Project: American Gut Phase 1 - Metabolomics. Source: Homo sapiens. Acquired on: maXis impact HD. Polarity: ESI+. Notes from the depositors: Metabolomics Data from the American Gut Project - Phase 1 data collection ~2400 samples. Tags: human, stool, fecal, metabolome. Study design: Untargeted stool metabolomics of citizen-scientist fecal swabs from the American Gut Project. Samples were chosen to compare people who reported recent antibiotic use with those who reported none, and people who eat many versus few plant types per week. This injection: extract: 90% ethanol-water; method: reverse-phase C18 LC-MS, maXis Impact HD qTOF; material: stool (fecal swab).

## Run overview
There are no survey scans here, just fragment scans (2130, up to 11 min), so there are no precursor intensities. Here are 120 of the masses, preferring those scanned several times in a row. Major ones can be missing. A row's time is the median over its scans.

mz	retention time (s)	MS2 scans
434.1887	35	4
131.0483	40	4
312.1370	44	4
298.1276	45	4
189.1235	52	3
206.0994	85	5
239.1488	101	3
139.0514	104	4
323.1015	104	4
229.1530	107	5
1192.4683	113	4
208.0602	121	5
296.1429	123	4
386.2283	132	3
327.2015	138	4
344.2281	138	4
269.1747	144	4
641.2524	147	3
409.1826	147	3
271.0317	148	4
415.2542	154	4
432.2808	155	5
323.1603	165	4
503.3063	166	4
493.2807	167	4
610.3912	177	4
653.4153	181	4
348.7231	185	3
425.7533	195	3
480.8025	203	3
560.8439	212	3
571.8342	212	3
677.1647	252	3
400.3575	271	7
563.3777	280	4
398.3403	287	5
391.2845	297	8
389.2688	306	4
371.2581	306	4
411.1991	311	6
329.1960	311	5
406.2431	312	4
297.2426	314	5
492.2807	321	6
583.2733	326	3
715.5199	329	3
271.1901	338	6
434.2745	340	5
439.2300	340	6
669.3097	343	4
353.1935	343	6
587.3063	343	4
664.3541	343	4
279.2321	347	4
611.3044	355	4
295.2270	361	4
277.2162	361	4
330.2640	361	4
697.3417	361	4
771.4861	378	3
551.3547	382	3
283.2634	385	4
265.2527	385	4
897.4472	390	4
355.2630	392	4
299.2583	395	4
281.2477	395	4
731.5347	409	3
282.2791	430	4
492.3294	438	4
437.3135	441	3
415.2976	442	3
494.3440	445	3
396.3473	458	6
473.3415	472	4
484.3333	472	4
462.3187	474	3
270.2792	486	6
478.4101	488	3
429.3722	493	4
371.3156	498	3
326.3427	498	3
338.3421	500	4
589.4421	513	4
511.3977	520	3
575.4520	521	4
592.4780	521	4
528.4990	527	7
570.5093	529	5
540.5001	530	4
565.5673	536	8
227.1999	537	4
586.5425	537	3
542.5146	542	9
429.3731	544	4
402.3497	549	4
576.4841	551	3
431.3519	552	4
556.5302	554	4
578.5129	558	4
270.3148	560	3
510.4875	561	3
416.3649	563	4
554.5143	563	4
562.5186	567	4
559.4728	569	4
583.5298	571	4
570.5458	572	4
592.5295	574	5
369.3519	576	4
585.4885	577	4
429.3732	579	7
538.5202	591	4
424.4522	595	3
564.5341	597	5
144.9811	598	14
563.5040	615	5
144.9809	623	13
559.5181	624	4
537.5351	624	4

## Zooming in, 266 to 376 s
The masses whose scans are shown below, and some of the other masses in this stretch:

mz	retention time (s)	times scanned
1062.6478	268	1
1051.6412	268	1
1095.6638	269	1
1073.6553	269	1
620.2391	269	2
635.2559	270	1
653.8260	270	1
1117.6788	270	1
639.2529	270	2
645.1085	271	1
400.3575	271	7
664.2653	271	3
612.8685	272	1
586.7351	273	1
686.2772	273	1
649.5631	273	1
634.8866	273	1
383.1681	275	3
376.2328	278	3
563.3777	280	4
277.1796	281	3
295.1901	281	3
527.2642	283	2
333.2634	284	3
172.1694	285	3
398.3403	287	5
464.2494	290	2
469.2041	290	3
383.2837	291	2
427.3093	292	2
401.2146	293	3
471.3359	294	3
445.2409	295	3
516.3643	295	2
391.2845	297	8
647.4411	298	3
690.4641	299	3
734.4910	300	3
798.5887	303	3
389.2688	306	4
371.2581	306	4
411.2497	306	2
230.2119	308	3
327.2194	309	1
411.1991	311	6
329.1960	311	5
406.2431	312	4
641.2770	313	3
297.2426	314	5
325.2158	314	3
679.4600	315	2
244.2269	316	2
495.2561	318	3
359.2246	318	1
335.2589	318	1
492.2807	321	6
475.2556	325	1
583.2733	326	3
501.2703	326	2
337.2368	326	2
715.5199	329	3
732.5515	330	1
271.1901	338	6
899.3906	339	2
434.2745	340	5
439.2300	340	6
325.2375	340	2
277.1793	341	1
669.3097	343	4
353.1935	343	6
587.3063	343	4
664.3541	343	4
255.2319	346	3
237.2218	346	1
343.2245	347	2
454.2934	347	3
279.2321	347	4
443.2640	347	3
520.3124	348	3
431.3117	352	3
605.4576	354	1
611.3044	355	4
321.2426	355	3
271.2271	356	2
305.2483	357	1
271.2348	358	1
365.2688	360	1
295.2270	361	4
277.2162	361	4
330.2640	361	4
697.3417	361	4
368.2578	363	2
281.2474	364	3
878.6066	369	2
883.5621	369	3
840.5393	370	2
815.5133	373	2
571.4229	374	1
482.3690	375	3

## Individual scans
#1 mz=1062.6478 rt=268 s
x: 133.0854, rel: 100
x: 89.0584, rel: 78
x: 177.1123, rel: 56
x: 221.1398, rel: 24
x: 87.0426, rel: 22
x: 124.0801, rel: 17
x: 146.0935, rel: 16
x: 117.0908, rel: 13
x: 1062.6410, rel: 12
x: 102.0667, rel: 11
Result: Fragments with one fitting formula: 133.0854 C6H13O3+, 117.0908 C6H13O2+. Commonly read as 133.0854 (polyethylene glycol unit), though other structures fit.

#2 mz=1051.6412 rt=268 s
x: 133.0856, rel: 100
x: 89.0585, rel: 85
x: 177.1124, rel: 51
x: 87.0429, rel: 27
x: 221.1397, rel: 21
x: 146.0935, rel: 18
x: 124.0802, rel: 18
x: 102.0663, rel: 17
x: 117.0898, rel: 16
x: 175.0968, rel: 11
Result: Fragments with one fitting formula: 133.0856 C6H13O3+. Commonly read as 133.0856 (polyethylene glycol unit), though other structures fit.

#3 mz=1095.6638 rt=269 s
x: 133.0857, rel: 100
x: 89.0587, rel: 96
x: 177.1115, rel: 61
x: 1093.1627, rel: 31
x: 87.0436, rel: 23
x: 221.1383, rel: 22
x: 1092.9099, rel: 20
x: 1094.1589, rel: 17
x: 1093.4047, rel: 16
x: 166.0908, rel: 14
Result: Fragments with one fitting formula: 133.0857 C6H13O3+, 87.0436 C4H7O2+. Commonly read as 133.0857 (polyethylene glycol unit), though other structures fit.

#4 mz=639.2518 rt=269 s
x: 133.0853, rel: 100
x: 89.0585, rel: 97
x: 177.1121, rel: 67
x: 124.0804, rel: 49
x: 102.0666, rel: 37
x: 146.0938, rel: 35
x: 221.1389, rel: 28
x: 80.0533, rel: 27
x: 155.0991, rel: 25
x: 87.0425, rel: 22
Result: Fragments with one fitting formula: 133.0853 C6H13O3+. Commonly read as 133.0853 (polyethylene glycol unit), though other structures fit.

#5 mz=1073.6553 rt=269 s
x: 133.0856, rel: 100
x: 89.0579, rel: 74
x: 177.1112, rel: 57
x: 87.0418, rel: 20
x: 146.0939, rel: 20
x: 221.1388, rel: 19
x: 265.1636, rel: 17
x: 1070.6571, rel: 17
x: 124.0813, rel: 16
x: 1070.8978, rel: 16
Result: Fragments with one fitting formula: 133.0856 C6H13O3+. Commonly read as 133.0856 (polyethylene glycol unit), though other structures fit.

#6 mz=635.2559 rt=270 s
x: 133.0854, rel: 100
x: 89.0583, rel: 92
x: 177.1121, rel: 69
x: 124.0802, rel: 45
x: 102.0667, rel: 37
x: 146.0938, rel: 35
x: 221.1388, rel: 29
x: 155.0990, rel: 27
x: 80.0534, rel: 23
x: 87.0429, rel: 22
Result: Fragments with one fitting formula: 133.0854 C6H13O3+. Commonly read as 133.0854 (polyethylene glycol unit), though other structures fit.

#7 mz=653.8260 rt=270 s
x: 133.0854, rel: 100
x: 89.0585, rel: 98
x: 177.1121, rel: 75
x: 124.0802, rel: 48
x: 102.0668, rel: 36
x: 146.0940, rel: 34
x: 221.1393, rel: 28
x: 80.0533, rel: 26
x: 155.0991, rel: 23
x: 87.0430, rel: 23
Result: Fragments with one fitting formula: 133.0854 C6H13O3+. Commonly read as 133.0854 (polyethylene glycol unit), though other structures fit.

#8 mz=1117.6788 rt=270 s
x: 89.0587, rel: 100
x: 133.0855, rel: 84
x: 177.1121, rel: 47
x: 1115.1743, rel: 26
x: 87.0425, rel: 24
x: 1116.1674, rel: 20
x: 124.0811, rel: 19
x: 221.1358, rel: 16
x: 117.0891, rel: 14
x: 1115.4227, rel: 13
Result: Fragments with one fitting formula: 133.0855 C6H13O3+. Commonly read as 133.0855 (polyethylene glycol unit), though other structures fit.

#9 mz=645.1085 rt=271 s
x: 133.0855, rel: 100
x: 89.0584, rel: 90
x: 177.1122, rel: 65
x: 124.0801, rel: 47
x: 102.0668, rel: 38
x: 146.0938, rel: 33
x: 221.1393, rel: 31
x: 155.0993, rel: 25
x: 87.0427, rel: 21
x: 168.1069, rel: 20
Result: Fragments with one fitting formula: 133.0855 C6H13O3+. Commonly read as 133.0855 (polyethylene glycol unit), though other structures fit.

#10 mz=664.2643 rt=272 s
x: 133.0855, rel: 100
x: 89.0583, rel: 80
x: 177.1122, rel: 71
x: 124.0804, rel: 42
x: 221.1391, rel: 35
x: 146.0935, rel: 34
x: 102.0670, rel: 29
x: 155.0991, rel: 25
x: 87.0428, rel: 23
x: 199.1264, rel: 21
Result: Fragments with one fitting formula: 133.0855 C6H13O3+. Commonly read as 133.0855 (polyethylene glycol unit), though other structures fit.

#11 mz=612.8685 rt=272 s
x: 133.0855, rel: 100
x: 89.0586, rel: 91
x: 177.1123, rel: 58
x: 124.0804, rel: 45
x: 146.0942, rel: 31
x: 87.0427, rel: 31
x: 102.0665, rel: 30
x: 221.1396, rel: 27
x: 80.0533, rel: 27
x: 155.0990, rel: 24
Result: Fragments with one fitting formula: 133.0855 C6H13O3+. Commonly read as 133.0855 (polyethylene glycol unit), though other structures fit.

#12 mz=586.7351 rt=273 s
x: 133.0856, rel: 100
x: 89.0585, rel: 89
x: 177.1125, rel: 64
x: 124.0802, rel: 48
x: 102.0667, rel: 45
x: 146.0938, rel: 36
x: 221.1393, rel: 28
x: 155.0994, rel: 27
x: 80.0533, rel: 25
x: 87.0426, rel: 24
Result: Fragments with one fitting formula: 133.0856 C6H13O3+. Commonly read as 133.0856 (polyethylene glycol unit), though other structures fit.

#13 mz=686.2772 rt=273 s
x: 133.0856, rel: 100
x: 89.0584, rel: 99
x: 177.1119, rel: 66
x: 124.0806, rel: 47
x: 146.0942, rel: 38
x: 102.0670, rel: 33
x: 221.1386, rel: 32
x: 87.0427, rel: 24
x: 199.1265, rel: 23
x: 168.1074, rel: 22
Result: Fragments with one fitting formula: 133.0856 C6H13O3+. Commonly read as 133.0856 (polyethylene glycol unit), though other structures fit.

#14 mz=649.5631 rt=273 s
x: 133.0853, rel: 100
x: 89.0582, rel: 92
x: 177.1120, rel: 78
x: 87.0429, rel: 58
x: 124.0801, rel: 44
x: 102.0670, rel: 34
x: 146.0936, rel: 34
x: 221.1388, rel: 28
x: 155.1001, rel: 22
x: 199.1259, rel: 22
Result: Best ion formula, uncertain: C37H77O8+. (p = 0.51)

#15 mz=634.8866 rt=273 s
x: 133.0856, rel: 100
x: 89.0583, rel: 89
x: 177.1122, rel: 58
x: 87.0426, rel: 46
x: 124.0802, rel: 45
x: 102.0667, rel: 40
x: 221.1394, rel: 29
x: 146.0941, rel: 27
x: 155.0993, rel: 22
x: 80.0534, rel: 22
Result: Fragments with one fitting formula: 133.0856 C6H13O3+. Commonly read as 133.0856 (polyethylene glycol unit), though other structures fit.

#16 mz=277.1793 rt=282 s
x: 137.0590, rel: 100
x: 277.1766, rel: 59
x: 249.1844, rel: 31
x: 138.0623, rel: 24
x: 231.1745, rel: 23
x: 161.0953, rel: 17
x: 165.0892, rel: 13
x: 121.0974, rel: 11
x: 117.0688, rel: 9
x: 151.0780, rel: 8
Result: Mass differences fit CO to 249.1844. Formula candidates: C17H25O3+, score 0.63.

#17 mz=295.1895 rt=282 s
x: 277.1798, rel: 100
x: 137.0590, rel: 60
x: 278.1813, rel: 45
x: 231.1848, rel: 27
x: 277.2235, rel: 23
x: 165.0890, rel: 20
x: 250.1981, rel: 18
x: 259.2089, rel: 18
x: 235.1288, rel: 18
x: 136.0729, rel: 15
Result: Best ion formula, uncertain: C17H27O4+. Some main peaks are unassigned, so the spectrum may be mixed.

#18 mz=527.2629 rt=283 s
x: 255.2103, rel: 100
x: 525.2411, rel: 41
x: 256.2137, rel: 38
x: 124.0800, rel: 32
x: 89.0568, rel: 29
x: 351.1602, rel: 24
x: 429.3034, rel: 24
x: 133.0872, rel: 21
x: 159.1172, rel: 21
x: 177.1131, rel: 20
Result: No annotation.

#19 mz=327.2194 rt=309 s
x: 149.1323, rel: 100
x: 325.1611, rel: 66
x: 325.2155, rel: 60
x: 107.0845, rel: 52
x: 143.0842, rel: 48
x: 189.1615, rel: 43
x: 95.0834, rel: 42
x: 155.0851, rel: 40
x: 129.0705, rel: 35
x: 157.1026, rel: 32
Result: Fragments with one fitting formula: 149.1323 C11H17+.

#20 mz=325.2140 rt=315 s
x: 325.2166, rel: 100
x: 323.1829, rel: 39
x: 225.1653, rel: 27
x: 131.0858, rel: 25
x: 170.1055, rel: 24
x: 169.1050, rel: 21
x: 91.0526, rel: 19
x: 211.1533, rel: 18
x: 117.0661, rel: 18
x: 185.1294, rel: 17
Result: Fragments with one fitting formula: 117.0661 C4H9N2O2+.

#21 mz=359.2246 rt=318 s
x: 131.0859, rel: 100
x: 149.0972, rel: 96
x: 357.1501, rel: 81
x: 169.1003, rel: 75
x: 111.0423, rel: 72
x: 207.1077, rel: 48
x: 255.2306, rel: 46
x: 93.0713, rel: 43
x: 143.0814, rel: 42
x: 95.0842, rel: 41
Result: Fragments with one fitting formula: 169.1003 C13H13+, 143.0814 C6H11N2O2+.

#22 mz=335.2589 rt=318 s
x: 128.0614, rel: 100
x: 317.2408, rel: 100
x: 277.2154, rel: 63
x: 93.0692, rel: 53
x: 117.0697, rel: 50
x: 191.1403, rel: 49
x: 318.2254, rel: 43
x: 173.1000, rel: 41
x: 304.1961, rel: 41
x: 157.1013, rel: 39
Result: Best ion formula, uncertain: C21H35O3+.

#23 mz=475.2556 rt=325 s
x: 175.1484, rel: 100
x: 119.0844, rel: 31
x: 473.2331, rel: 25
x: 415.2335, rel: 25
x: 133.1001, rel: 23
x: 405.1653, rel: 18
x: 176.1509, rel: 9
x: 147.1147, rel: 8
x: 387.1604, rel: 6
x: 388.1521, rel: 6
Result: Mass differences fit C2H4O2 to 415.2335. Best ion formula, uncertain: C23H39O10+. Another ion of the same compound would help confirm this. (p = 0.65)

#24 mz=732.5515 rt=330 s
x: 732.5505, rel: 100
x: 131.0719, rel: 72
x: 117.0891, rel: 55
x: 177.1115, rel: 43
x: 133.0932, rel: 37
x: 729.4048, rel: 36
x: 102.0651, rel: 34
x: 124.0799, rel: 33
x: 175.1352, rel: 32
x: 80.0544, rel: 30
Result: No annotation.

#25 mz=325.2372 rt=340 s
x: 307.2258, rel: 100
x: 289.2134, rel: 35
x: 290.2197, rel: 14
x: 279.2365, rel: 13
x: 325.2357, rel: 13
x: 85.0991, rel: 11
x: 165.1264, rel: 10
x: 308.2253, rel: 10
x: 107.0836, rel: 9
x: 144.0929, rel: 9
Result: Mass differences fit H2O to 307.2258. Best ion formula, uncertain: C19H33O4+. (p = 0.89)

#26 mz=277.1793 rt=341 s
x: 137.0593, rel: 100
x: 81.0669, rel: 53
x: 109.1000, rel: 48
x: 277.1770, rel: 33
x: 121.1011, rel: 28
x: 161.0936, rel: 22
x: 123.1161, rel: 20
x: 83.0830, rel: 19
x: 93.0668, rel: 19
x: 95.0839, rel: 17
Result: Best ion formula, uncertain: C17H25O3+.

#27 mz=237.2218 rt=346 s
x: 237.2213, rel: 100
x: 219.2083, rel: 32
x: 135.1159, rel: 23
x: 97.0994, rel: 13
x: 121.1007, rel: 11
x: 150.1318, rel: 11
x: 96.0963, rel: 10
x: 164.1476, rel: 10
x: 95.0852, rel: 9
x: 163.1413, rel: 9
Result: Best ion formula, uncertain: C16H29O+.

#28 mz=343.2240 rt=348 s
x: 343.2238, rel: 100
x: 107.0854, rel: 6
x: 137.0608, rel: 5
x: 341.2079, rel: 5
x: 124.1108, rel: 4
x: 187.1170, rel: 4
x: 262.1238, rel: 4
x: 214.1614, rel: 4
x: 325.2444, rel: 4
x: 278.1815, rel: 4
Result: Best ion formula, uncertain: C20H32NaO3+.

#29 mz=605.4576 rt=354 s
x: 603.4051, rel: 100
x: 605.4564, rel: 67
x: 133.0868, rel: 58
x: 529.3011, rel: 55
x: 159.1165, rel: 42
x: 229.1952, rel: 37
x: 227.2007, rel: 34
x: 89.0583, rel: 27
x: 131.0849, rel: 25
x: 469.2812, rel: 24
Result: Best ion formula, uncertain: C40H61O4+.

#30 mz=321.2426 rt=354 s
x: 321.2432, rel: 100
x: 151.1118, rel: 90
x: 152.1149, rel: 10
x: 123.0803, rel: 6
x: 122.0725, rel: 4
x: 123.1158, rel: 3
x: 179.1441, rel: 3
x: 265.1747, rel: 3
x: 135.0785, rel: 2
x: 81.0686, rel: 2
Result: Composition C20H33O3+; not identified further. This scan alone may not settle the call. (p = 0.92)

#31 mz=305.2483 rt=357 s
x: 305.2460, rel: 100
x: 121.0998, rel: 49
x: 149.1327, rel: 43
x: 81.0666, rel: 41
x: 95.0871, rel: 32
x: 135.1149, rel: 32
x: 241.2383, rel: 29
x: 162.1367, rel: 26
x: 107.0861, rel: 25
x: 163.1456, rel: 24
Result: Composition C20H33O2+; not identified further.

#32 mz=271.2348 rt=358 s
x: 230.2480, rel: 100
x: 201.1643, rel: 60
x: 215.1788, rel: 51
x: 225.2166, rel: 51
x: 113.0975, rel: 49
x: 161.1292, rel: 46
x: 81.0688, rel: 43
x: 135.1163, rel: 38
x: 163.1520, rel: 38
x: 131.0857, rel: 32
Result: No annotation.

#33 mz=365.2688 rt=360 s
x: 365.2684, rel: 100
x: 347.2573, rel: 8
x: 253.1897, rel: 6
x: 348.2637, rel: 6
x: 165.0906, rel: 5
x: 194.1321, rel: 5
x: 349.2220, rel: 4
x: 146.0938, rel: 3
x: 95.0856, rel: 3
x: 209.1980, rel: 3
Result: Mass differences fit H2O to 347.2573. Composition C22H37O4+; not identified further.

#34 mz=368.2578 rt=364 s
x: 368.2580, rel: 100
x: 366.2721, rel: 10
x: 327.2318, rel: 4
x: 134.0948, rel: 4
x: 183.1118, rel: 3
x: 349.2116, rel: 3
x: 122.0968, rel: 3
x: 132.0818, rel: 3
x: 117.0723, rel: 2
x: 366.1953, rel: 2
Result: Best ion formula, uncertain: C24H34NO2+. This scan alone may not settle the call.

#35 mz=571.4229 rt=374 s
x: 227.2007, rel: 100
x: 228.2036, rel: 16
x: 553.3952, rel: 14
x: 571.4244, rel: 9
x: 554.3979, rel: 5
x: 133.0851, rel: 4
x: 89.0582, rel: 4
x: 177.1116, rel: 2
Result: Formula candidates: C33H55N4O4+, score 0.18; C32H59O8+, score 0.14.

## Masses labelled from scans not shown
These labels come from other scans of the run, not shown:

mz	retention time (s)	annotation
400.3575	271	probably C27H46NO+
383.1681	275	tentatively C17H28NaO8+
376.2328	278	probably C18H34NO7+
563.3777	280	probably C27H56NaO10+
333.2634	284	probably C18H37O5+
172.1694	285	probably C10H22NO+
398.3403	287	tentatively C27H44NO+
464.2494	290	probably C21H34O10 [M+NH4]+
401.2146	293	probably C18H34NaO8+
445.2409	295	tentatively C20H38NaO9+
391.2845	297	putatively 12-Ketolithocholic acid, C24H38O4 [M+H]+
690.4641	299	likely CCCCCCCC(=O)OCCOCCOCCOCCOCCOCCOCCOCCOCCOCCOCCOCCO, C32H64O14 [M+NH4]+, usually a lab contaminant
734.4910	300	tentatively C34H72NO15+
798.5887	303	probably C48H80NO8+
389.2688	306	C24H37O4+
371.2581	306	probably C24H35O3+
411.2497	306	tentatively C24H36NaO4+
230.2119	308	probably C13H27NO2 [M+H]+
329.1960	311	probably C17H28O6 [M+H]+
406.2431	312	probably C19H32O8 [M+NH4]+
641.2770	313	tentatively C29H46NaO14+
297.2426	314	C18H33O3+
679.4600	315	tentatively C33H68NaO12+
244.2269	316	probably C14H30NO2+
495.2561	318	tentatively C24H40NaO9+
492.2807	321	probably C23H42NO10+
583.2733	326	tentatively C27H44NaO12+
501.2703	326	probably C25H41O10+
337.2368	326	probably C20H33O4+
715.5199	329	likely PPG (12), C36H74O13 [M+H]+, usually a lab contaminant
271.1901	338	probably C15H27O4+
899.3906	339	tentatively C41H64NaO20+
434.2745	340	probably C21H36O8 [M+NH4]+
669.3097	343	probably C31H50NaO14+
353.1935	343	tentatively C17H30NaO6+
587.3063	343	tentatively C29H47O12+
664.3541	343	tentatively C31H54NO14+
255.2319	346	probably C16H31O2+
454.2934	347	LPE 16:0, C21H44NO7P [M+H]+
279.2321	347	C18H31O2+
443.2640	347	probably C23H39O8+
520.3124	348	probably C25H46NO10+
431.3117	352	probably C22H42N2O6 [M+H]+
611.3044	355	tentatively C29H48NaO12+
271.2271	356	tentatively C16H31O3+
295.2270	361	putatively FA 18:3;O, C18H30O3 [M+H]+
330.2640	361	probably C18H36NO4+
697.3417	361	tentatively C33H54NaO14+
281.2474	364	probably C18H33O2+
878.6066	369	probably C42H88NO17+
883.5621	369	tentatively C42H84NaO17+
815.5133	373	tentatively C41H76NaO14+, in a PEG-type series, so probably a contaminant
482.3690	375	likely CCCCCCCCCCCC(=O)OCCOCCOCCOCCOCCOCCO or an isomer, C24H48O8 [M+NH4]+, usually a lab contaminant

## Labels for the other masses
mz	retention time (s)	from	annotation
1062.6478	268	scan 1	unassigned
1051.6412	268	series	likely a PEG-type polymer or detergent, one of a series with steps of C2H4O
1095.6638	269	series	likely a PEG-type polymer or detergent, one of a series with steps of C2H4O
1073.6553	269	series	likely a PEG-type polymer or detergent, one of a series with steps of C2H4O
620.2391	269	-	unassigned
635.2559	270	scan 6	unassigned
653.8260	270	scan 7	unassigned
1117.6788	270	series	likely a PEG-type polymer or detergent, one of a series with steps of C2H4O
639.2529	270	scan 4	unassigned
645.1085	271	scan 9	unassigned
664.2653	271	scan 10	unassigned
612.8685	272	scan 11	unassigned
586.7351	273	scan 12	unassigned
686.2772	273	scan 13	unassigned
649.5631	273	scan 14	tentatively C37H77O8+
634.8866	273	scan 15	unassigned
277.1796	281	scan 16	unassigned
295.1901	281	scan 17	tentatively C17H27O4+ (the spectrum may be mixed)
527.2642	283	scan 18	unassigned
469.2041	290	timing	probably [M+Na]+ of the molecule that gives 464.2494 (C21H34O10)
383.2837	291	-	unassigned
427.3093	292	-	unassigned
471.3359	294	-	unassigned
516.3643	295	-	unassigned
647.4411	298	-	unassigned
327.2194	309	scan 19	unassigned
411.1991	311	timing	probably [M+Na]+ of the molecule that gives 406.2431 (C19H32O8)
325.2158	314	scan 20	unassigned
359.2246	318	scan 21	unassigned
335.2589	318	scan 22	tentatively C21H35O3+
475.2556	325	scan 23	tentatively C23H39O10+
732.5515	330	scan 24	unassigned
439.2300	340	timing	probably [M+Na]+ of the molecule that gives 434.2745 (C21H36O8)
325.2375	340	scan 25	tentatively C19H33O4+
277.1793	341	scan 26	tentatively C17H25O3+
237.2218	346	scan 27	tentatively C16H29O+
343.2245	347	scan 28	tentatively C20H32NaO3+
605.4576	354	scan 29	tentatively C40H61O4+
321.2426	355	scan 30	probably C20H33O3+
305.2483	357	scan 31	probably C20H33O2+
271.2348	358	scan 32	unassigned
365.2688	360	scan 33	probably C22H37O4+
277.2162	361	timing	probably [M+H-H2O]+ of the molecule that gives 295.2270 (putatively FA 18:3;O)
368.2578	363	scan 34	tentatively C24H34NO2+
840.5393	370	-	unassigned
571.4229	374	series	likely a PEG-type polymer or detergent, one of a series with steps of C2H4O

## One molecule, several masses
- At 290 s, 2 masses probably come from one molecule, C21H34O10: 464.2494 [M+NH4]+ and 469.2041 [M+Na]+.
- At 312 s, 2 masses probably come from one molecule, C19H32O8: 406.2431 [M+NH4]+ and 411.1991 [M+Na]+.
- At 340 s, 2 masses probably come from one molecule, C21H36O8: 434.2745 [M+NH4]+ and 439.2300 [M+Na]+.
- At 361 s, 2 masses probably come from one molecule, putatively FA 18:3;O (C18H30O3): 295.2270 [M+H]+ and 277.2162 [M+H-H2O]+.